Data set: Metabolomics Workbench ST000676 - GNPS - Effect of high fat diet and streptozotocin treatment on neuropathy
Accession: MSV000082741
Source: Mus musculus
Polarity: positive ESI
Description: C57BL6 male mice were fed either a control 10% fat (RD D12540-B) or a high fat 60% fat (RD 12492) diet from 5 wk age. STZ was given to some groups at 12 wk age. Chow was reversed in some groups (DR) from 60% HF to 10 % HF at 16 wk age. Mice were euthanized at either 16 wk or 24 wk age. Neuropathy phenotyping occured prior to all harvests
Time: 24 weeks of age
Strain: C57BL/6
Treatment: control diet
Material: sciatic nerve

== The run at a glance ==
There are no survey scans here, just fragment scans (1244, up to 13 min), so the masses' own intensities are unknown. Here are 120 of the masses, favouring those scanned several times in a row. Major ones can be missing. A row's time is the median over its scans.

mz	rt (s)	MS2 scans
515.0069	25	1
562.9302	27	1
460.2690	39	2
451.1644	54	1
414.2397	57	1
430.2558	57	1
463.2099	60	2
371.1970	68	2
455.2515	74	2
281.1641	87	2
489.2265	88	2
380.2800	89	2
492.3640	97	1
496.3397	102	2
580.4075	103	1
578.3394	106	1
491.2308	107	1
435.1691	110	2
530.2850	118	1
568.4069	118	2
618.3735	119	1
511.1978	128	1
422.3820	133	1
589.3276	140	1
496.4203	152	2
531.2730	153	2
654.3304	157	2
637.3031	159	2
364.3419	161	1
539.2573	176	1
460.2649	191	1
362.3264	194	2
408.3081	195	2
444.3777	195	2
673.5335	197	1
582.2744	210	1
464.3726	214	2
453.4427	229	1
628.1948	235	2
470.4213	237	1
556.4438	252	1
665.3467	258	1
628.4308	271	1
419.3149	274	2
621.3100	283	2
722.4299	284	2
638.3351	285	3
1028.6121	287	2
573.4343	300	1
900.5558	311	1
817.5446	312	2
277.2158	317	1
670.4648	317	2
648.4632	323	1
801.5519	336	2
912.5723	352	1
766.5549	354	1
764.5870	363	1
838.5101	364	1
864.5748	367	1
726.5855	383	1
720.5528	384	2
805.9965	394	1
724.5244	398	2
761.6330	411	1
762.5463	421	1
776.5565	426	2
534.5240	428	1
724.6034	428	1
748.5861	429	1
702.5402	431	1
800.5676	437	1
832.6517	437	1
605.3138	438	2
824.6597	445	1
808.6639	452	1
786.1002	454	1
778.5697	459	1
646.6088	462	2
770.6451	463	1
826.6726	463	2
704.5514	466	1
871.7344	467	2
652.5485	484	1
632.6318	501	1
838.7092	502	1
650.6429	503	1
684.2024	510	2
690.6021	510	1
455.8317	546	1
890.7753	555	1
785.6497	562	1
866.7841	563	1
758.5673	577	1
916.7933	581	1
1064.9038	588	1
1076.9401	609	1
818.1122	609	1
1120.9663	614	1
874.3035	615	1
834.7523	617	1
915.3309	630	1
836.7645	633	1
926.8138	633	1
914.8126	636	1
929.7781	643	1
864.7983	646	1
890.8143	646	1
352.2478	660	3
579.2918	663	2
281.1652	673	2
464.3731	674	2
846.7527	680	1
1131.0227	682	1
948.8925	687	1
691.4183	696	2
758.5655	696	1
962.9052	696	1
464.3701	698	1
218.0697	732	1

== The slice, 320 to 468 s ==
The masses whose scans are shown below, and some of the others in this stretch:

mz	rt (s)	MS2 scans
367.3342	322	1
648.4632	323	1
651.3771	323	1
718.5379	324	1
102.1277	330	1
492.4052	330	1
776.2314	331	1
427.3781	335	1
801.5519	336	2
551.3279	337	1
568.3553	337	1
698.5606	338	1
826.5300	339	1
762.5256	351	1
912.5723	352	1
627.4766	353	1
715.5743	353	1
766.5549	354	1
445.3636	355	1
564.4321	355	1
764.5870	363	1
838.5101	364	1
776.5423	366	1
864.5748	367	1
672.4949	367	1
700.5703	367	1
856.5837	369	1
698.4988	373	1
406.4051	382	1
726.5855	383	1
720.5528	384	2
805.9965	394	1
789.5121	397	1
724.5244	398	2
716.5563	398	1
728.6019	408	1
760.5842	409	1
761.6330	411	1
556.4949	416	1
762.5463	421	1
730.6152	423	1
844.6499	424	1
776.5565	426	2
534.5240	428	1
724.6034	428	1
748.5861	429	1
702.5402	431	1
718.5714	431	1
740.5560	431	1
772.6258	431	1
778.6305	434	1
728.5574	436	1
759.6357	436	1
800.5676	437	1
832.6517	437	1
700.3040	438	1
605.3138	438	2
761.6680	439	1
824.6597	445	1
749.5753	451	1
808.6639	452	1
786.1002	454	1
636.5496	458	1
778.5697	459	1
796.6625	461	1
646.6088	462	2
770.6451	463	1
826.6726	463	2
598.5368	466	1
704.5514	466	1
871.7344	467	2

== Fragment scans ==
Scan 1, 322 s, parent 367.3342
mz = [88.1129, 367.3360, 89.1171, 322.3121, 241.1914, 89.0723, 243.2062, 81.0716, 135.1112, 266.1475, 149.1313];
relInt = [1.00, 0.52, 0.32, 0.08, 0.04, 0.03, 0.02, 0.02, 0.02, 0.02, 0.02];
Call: Best ion formula, uncertain: C27H43+. Another ion of the same compound would help confirm this.

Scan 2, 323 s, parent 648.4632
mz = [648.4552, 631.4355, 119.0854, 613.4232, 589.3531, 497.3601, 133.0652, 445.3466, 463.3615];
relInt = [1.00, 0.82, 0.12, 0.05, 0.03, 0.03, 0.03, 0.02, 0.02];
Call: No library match. Formula: undetermined. Neutral losses: NH3 to 631.4355. Small ions: 119.0854 C9H11+.

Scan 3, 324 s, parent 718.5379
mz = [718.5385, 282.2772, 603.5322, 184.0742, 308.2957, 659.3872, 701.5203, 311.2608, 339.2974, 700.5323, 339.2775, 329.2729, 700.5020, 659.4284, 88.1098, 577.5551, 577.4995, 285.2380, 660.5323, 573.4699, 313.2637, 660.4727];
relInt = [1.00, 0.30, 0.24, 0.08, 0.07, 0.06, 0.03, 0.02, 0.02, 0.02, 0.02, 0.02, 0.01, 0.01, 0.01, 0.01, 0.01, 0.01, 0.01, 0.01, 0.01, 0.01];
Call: Best ion formula, uncertain: C39H77NO8P+. (p = 0.53).
Peak assignments: 282.2772: C18H36NO+; 308.2957: C20H38NO+; 577.5551: C38H73O3+; 718.5385: C39H77NO8P+ precursor

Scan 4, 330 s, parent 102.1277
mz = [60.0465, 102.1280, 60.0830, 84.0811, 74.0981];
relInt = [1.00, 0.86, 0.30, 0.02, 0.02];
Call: Best ion formula, uncertain: C6H16N+.

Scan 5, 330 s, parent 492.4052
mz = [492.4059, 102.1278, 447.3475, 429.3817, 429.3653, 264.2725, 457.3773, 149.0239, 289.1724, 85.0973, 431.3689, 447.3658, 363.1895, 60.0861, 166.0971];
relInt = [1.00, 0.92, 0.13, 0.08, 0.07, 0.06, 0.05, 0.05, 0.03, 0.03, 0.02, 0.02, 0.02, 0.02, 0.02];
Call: Best ion formula, uncertain: C30H54NO4+. A better scan would help confirm this. (p = 0.80).
Peak assignments: 149.0239: C8H5O3+; 447.3475: C28H47O4+ loss of C2H7N; 492.4059: C30H54NO4+ precursor

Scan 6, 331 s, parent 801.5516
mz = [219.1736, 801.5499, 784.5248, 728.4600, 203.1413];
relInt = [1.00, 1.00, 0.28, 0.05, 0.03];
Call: Tentatively Irganox 3114, CC(C)(C)c1cc(Cn2c(=O)n(Cc3cc(C(C)(C)C)c(O)c(C(C)(C)C)c3)c(=O)n(Cc3cc(C(C)(C)C)c(O)c(C(C)(C)C)c3)c2=O)cc(C(C)(C)C)c1O (C48H69N3O6, [M+NH4]+). (p = 0.66).
Peak assignments: 219.1736: C15H23O+; 728.4600: C44H62N3O6+ loss of C4H11N; 784.5248: C48H70N3O6+ loss of NH3; 801.5499: C48H73N4O6+ precursor
Structure candidates for C48H69N3O6 [M+NH4]+, most likely first: Irganox 3114, CC(C)(C)c1cc(Cn2c(=O)n(Cc3cc(C(C)(C)C)c(O)c(C(C)(C)C)c3)c(=O)n(Cc3cc(C(C)(C)C)c(O)c(C(C)(C)C)c3)c2=O)cc(C(C)(C)C)c1O: 0.66; something else: 0.34

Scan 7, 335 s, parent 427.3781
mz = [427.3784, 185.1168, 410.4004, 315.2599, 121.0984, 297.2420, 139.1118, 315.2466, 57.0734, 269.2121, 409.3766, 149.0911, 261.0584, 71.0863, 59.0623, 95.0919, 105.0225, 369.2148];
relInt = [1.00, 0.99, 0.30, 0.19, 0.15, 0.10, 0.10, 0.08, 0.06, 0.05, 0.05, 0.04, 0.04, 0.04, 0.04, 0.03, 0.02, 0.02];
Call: Ion C26H51O4+, likely [M+H]+ of C26H50O4; structure open. A better scan would help confirm this. (p = 0.85).
Peak assignments: 139.1118: C9H15O+; 185.1168: C10H17O3+; 269.2121: C16H29O3+; 297.2420: C18H33O3+; 427.3784: C26H51O4+ precursor
Structure candidates for C26H50O4 [M+H]+, most likely first: Dioctyl sebacate, CCCCCCCCOC(=O)CCCCCCCCC(=O)OCCCCCCCC: 0.29; bis (2ethylhexyl) sebacate, CCCCC(CC)COC(=O)CCCCCCCCC(=O)OCC(CC)CCCC: 0.11; bis(2-ethylhexyl) 2-methylnonanedioate, CCCCC(CC)COC(=O)CCCCCCC(C)C(=O)OCC(CC)CCCC: 0.05; 10-O-(2-ethylhexyl) 1-O-octyl decanedioate, CCCCCCCCOC(=O)CCCCCCCCC(=O)OCC(CC)CCCC: 0.04; something else: 0.51

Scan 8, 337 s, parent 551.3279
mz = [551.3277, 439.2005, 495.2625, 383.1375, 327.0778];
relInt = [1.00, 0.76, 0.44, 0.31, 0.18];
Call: Tentatively bis(2,4-ditert-butylphenyl) phenyl phosphate, CC(C)(C)c1ccc(OP(=O)(Oc2ccccc2)Oc2ccc(C(C)(C)C)cc2C(C)(C)C)c(C(C)(C)C)c1 (C34H47O4P, [M+H]+). (p = 0.55).
Peak assignments: 327.0778: C18H16O4P+; 439.2005: C26H32O4P+; 495.2625: C30H40O4P+ loss of C4H8; 551.3277: C34H48O4P+ precursor
Structure candidates for C34H47O4P [M+H]+, most likely first: bis(2,4-ditert-butylphenyl) phenyl phosphate, CC(C)(C)c1ccc(OP(=O)(Oc2ccccc2)Oc2ccc(C(C)(C)C)cc2C(C)(C)C)c(C(C)(C)C)c1: 0.55; something else: 0.45

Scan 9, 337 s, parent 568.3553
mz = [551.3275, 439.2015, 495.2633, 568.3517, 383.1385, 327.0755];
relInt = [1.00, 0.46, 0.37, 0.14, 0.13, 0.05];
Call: Appears at about the same time as scan 8, and together they fit one molecule, C34H47O4P, as [M+H]+ there and [M+NH4]+ here. That would make the ion C34H51NO4P+.
Peak assignments: 327.0755: C18H16O4P+; 383.1385: C22H24O4P+; 439.2015: C26H32O4P+; 495.2633: C30H40O4P+ loss of C4H11N; 551.3275: C34H48O4P+ loss of NH3; 568.3517: C34H51NO4P+ precursor
Structure candidates for C34H47O4P [M+NH4]+, most likely first: bis(2,4-ditert-butylphenyl) phenyl phosphate, CC(C)(C)c1ccc(OP(=O)(Oc2ccccc2)Oc2ccc(C(C)(C)C)cc2C(C)(C)C)c(C(C)(C)C)c1: 0.22; CC(C)(C)c1ccc(OP(=O)(Oc2ccc(C(C)(C)C)cc2)Oc2ccc(C(C)(C)C)cc2C(C)(C)C)cc1 (in silico): 0.12; something else: 0.66

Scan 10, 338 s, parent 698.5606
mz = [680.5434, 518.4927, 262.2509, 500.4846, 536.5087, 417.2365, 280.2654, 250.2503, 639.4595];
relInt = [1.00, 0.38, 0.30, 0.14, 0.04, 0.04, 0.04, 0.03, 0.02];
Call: A weak lead: HexCer 34:2;O2, C40H75NO8, [M+H]+. (p = 0.52).
Peak assignments: 262.2509: C18H32N+; 500.4846: C34H62NO+; 518.4927: C34H64NO2+; 680.5434: C40H74NO7+ loss of H2O

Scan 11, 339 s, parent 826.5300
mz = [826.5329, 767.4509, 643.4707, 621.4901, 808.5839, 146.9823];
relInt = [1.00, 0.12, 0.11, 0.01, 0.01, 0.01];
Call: Best ion formula, uncertain: C46H78NNaO8P+.

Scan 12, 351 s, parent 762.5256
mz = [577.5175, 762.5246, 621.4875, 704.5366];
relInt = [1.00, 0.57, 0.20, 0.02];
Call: Ion C40H77NO10P+, likely [M+H]+ of C40H76NO10P; structure open. (p = 0.99).
Peak assignments: 577.5175: C37H69O4+; 762.5246: C40H77NO10P+ precursor

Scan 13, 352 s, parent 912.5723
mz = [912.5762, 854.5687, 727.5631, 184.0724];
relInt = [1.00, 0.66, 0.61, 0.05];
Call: Ion C52H83NO10P+, likely [M+H]+ of C52H82NO10P; structure open. (p = 0.92).
Peak assignments: 184.0724: C5H15NO4P+; 854.5687: C50H81NO8P+ loss of C2H2O2; 912.5762: C52H83NO10P+ precursor

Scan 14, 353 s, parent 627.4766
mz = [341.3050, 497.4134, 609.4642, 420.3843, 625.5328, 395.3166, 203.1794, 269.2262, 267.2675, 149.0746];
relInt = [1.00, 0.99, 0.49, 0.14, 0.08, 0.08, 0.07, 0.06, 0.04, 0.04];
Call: Best ion formula, uncertain: C35H67N2O5S+. (p = 0.65).
Peak assignments: 149.0746: C5H13N2OS+; 203.1794: C15H23+; 267.2675: C18H35O+; 269.2262: C20H29+; 341.3050: C21H41O3+; 395.3166: C24H43O4+; 420.3843: C27H50NO2+; 497.4134: C29H57N2O2S+; 609.4642: C35H65N2O4S+ loss of H2O
Structure candidates for C35H66N2O5S [M+H]+, most likely first: CCCCCCCCC=CCCCCCCCCCCCCCC(=O)SCCNC(=O)CCNC(=O)C(O)C(C)(C)CO (in silico): 0.18; something else: 0.82

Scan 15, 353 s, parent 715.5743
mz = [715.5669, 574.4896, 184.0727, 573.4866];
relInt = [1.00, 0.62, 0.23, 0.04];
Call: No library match. Ranked ion formulas (unconfirmed): C40H80N2O6P+, score 0.55. Top candidate: [M+H]+ of C40H79N2O6P.

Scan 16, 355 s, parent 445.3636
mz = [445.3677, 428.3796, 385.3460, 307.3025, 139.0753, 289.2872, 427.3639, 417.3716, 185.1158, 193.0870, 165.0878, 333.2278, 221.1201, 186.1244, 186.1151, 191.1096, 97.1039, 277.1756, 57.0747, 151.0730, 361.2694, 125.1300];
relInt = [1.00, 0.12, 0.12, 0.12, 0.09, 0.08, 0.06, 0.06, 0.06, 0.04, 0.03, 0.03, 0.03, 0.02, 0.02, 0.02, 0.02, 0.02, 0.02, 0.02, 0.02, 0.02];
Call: Best ion formula, uncertain: C29H49O3+. A better scan would help confirm this.

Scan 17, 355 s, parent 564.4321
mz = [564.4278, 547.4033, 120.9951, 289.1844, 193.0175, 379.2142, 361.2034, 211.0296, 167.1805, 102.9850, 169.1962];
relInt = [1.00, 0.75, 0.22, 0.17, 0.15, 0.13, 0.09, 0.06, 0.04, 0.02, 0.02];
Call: [M+NH4]+ of C30H58O6S; a weak lead is Propanoic acid, 3,3'-sulfonylbis-, didodecyl ester, CCCCCCCCCCCCOC(=O)CCS(=O)(=O)CCC(=O)OCCCCCCCCCCCC or something close to it. (p = 0.61).
Peak assignments: 120.9951: C3H5O3S+; 289.1844: C15H29O3S+; 379.2142: C18H35O6S+; 547.4033: C30H59O6S+ loss of NH3; 564.4278: C30H62NO6S+ precursor

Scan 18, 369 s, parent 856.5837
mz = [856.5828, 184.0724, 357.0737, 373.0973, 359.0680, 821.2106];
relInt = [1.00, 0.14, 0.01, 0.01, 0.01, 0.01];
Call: Level 3: PC 42:9 | C50H82NO8P | [M+H]+. Sum composition; the individual chains are not resolved.
Peak assignments: 184.0724: C5H15NO4P+; 373.0973: C23H18O3P+; 856.5828: C50H83NO8P+ precursor

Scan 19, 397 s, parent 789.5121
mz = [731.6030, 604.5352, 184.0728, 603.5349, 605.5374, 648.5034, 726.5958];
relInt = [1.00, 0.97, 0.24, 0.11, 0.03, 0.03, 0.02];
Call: Best ion formula, uncertain: C44H79KO7P+. Another ion of the same compound would help confirm this. (p = 0.54)

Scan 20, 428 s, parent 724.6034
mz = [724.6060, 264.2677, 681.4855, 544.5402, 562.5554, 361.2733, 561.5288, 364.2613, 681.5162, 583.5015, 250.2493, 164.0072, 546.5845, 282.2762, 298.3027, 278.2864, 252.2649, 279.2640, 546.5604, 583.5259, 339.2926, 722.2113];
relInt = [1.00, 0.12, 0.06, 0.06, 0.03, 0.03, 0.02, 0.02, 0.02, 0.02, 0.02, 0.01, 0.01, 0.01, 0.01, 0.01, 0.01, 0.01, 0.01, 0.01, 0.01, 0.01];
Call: Ion formula C43H82NO7+; adduct and structure open. (p = 0.93).
Peak assignments: 264.2677: C18H34N+; 361.2733: C23H37O3+; 364.2613: C25H34NO+; 546.5604: C37H72NO+; 561.5288: C40H67N+•; 562.5554: C37H72NO2+; 583.5259: C36H71O5+; 724.6060: C43H82NO7+ precursor

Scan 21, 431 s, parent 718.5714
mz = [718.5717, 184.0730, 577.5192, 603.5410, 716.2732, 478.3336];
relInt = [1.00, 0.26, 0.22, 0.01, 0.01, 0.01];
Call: Level 3: PC O-32:1 | C40H80NO7P | [M+H]+.
Peak assignments: 184.0730: C5H15NO4P+; 577.5192: C37H69O4+; 718.5717: C40H81NO7P+ precursor

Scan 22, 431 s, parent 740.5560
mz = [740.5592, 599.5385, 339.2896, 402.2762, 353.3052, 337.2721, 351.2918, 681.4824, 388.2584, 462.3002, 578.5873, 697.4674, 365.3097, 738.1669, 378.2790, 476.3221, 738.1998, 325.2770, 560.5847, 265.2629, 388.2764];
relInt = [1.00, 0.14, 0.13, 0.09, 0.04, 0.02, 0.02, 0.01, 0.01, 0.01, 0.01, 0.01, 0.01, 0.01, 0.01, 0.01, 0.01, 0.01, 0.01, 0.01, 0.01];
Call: Elutes with scan 21, and the two masses fit one molecule, C40H80NO7P, as [M+H]+ there and [M+Na]+ here. Lipid PC O-32:1 (C40H80NO7P, [M+Na]+); chains and positions are not fixed. Another ion of the same compound would help confirm this. (p = 0.92).
Peak assignments: 339.2896: C21H39O3+; 351.2918: C25H37N+•; 353.3052: C22H41O3+; 378.2790: C26H36NO+; 578.5873: C38H76NO2+; 599.5385: C38H72NaO3+; 681.4824: C37H71NaO7P+ loss of C3H9N; 740.5592: C40H80NNaO7P+ precursor

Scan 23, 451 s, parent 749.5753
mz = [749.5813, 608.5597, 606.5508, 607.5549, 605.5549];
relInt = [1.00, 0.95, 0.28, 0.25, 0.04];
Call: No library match. Ranked ion formulas (unconfirmed): C40H82N2O8P+, score 0.10. Neutral losses: C2H8NO4P to 608.5597.

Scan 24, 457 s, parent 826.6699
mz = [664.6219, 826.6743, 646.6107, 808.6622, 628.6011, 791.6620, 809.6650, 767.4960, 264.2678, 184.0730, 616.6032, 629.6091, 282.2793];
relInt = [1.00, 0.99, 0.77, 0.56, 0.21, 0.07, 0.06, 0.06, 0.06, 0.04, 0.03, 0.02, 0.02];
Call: A weak lead: HexCer 42:2;O3, C48H91NO9, [M+H]+. (p = 0.54).
Peak assignments: 264.2678: C18H34N+; 628.6011: C42H78NO2+; 646.6107: C42H80NO3+; 664.6219: C42H82NO4+; 808.6622: C48H90NO8+ loss of H2O; 826.6743: C48H92NO9+ precursor

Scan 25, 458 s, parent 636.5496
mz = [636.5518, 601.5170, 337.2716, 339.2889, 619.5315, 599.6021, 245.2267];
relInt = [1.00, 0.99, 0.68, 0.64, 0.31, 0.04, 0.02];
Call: Ion C39H74NO5+, likely [M+NH4]+ of C39H70O5; structure open. (p = 0.92).
Peak assignments: 337.2716: C21H37O3+; 339.2889: C21H39O3+; 601.5170: C39H69O4+ loss of H2O + NH3; 619.5315: C39H71O5+ loss of NH3; 636.5518: C39H74NO5+ precursor

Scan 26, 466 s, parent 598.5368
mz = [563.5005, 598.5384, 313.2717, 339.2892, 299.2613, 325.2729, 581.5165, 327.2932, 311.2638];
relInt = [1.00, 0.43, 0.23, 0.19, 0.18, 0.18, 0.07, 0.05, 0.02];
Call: diacylglycerol; DG 33:1; C36H68O5; [M+NH4]+. Sum composition; the individual chains are not resolved.
Peak assignments: 299.2613: C21H33N+•; 313.2717: C19H37O3+; 325.2729: C20H37O3+; 339.2892: C21H39O3+; 563.5005: C36H67O4+ loss of H2O + NH3; 581.5165: C36H69O5+ loss of NH3; 598.5384: C36H72NO5+ precursor

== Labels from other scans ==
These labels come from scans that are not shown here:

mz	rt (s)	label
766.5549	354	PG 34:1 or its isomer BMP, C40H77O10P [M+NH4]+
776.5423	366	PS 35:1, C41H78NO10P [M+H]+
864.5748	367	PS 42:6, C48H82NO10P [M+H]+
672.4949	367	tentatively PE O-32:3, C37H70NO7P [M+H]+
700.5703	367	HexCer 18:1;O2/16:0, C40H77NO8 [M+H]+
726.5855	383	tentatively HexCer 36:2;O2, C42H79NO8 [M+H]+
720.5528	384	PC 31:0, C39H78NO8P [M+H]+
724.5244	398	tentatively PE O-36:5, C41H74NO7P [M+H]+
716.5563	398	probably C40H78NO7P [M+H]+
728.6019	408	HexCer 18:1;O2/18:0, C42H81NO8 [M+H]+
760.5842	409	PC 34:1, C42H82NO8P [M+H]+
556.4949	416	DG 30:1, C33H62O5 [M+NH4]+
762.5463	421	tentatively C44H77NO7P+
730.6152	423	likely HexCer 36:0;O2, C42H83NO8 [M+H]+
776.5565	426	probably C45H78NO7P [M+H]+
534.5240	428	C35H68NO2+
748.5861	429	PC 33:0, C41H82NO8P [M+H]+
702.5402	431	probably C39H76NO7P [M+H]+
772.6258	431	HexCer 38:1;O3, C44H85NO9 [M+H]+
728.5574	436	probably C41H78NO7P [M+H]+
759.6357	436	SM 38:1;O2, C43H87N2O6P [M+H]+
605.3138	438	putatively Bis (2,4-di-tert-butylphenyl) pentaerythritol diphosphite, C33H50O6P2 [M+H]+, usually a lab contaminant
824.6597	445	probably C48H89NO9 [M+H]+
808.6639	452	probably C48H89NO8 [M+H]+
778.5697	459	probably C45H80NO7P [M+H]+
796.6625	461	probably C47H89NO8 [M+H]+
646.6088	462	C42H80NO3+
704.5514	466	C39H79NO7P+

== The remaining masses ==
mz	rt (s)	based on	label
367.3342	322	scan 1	tentatively C27H43+
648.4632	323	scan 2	unlabelled
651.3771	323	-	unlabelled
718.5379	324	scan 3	tentatively C39H77NO8P+
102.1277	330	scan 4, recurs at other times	tentatively C6H16N+ (perhaps background, or a peak's tail)
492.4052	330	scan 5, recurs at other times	tentatively C30H54NO4+ (perhaps background, or a peak's tail)
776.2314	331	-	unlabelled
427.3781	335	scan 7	probably C26H50O4 [M+H]+
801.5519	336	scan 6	tentatively Irganox 3114, C48H69N3O6 [M+NH4]+, usually a lab contaminant
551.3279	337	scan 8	tentatively bis(2,4-ditert-butylphenyl) phenyl phosphate, C34H47O4P [M+H]+, usually a lab contaminant
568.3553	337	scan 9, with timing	probably [M+NH4]+ of the molecule that gives 551.3279 (tentatively bis(2,4-ditert-butylphenyl) phenyl phosphate), usually a lab contaminant
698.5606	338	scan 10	tentatively HexCer 34:2;O2, C40H75NO8 [M+H]+
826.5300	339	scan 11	tentatively C46H78NNaO8P+
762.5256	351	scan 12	probably C40H76NO10P [M+H]+
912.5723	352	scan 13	probably C52H82NO10P [M+H]+
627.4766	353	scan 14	tentatively C35H67N2O5S+
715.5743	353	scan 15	unlabelled
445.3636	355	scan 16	tentatively C29H49O3+
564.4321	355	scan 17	tentatively Propanoic acid, 3,3'-sulfonylbis-, didodecyl ester or an isomer, C30H58O6S [M+NH4]+, usually a lab contaminant
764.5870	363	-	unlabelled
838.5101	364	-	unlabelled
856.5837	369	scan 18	PC 42:9, C50H82NO8P [M+H]+
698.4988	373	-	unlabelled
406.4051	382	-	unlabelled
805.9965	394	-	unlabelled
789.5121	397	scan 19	tentatively C44H79KO7P+
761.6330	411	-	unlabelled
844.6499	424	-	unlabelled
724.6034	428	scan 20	C43H82NO7+
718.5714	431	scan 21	PC O-32:1, C40H80NO7P [M+H]+
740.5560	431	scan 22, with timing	probably [M+Na]+ of the molecule that gives 718.5714 (PC O-32:1)
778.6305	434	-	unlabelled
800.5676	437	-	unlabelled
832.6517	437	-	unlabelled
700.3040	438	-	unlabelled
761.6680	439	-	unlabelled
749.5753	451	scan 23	unlabelled
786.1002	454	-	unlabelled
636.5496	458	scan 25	probably C39H70O5 [M+NH4]+
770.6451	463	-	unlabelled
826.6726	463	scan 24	tentatively HexCer 42:2;O3, C48H91NO9 [M+H]+
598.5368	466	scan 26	DG 33:1, C36H68O5 [M+NH4]+
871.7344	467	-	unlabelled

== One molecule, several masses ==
- At 337 s, 2 masses probably come from one molecule, tentatively bis(2,4-ditert-butylphenyl) phenyl phosphate (C34H47O4P), usually a lab contaminant: 551.3279 [M+H]+ and 568.3553 [M+NH4]+.
- At 431 s, 2 masses probably come from one molecule, PC O-32:1 (C40H80NO7P): 718.5714 [M+H]+ and 740.5560 [M+Na]+.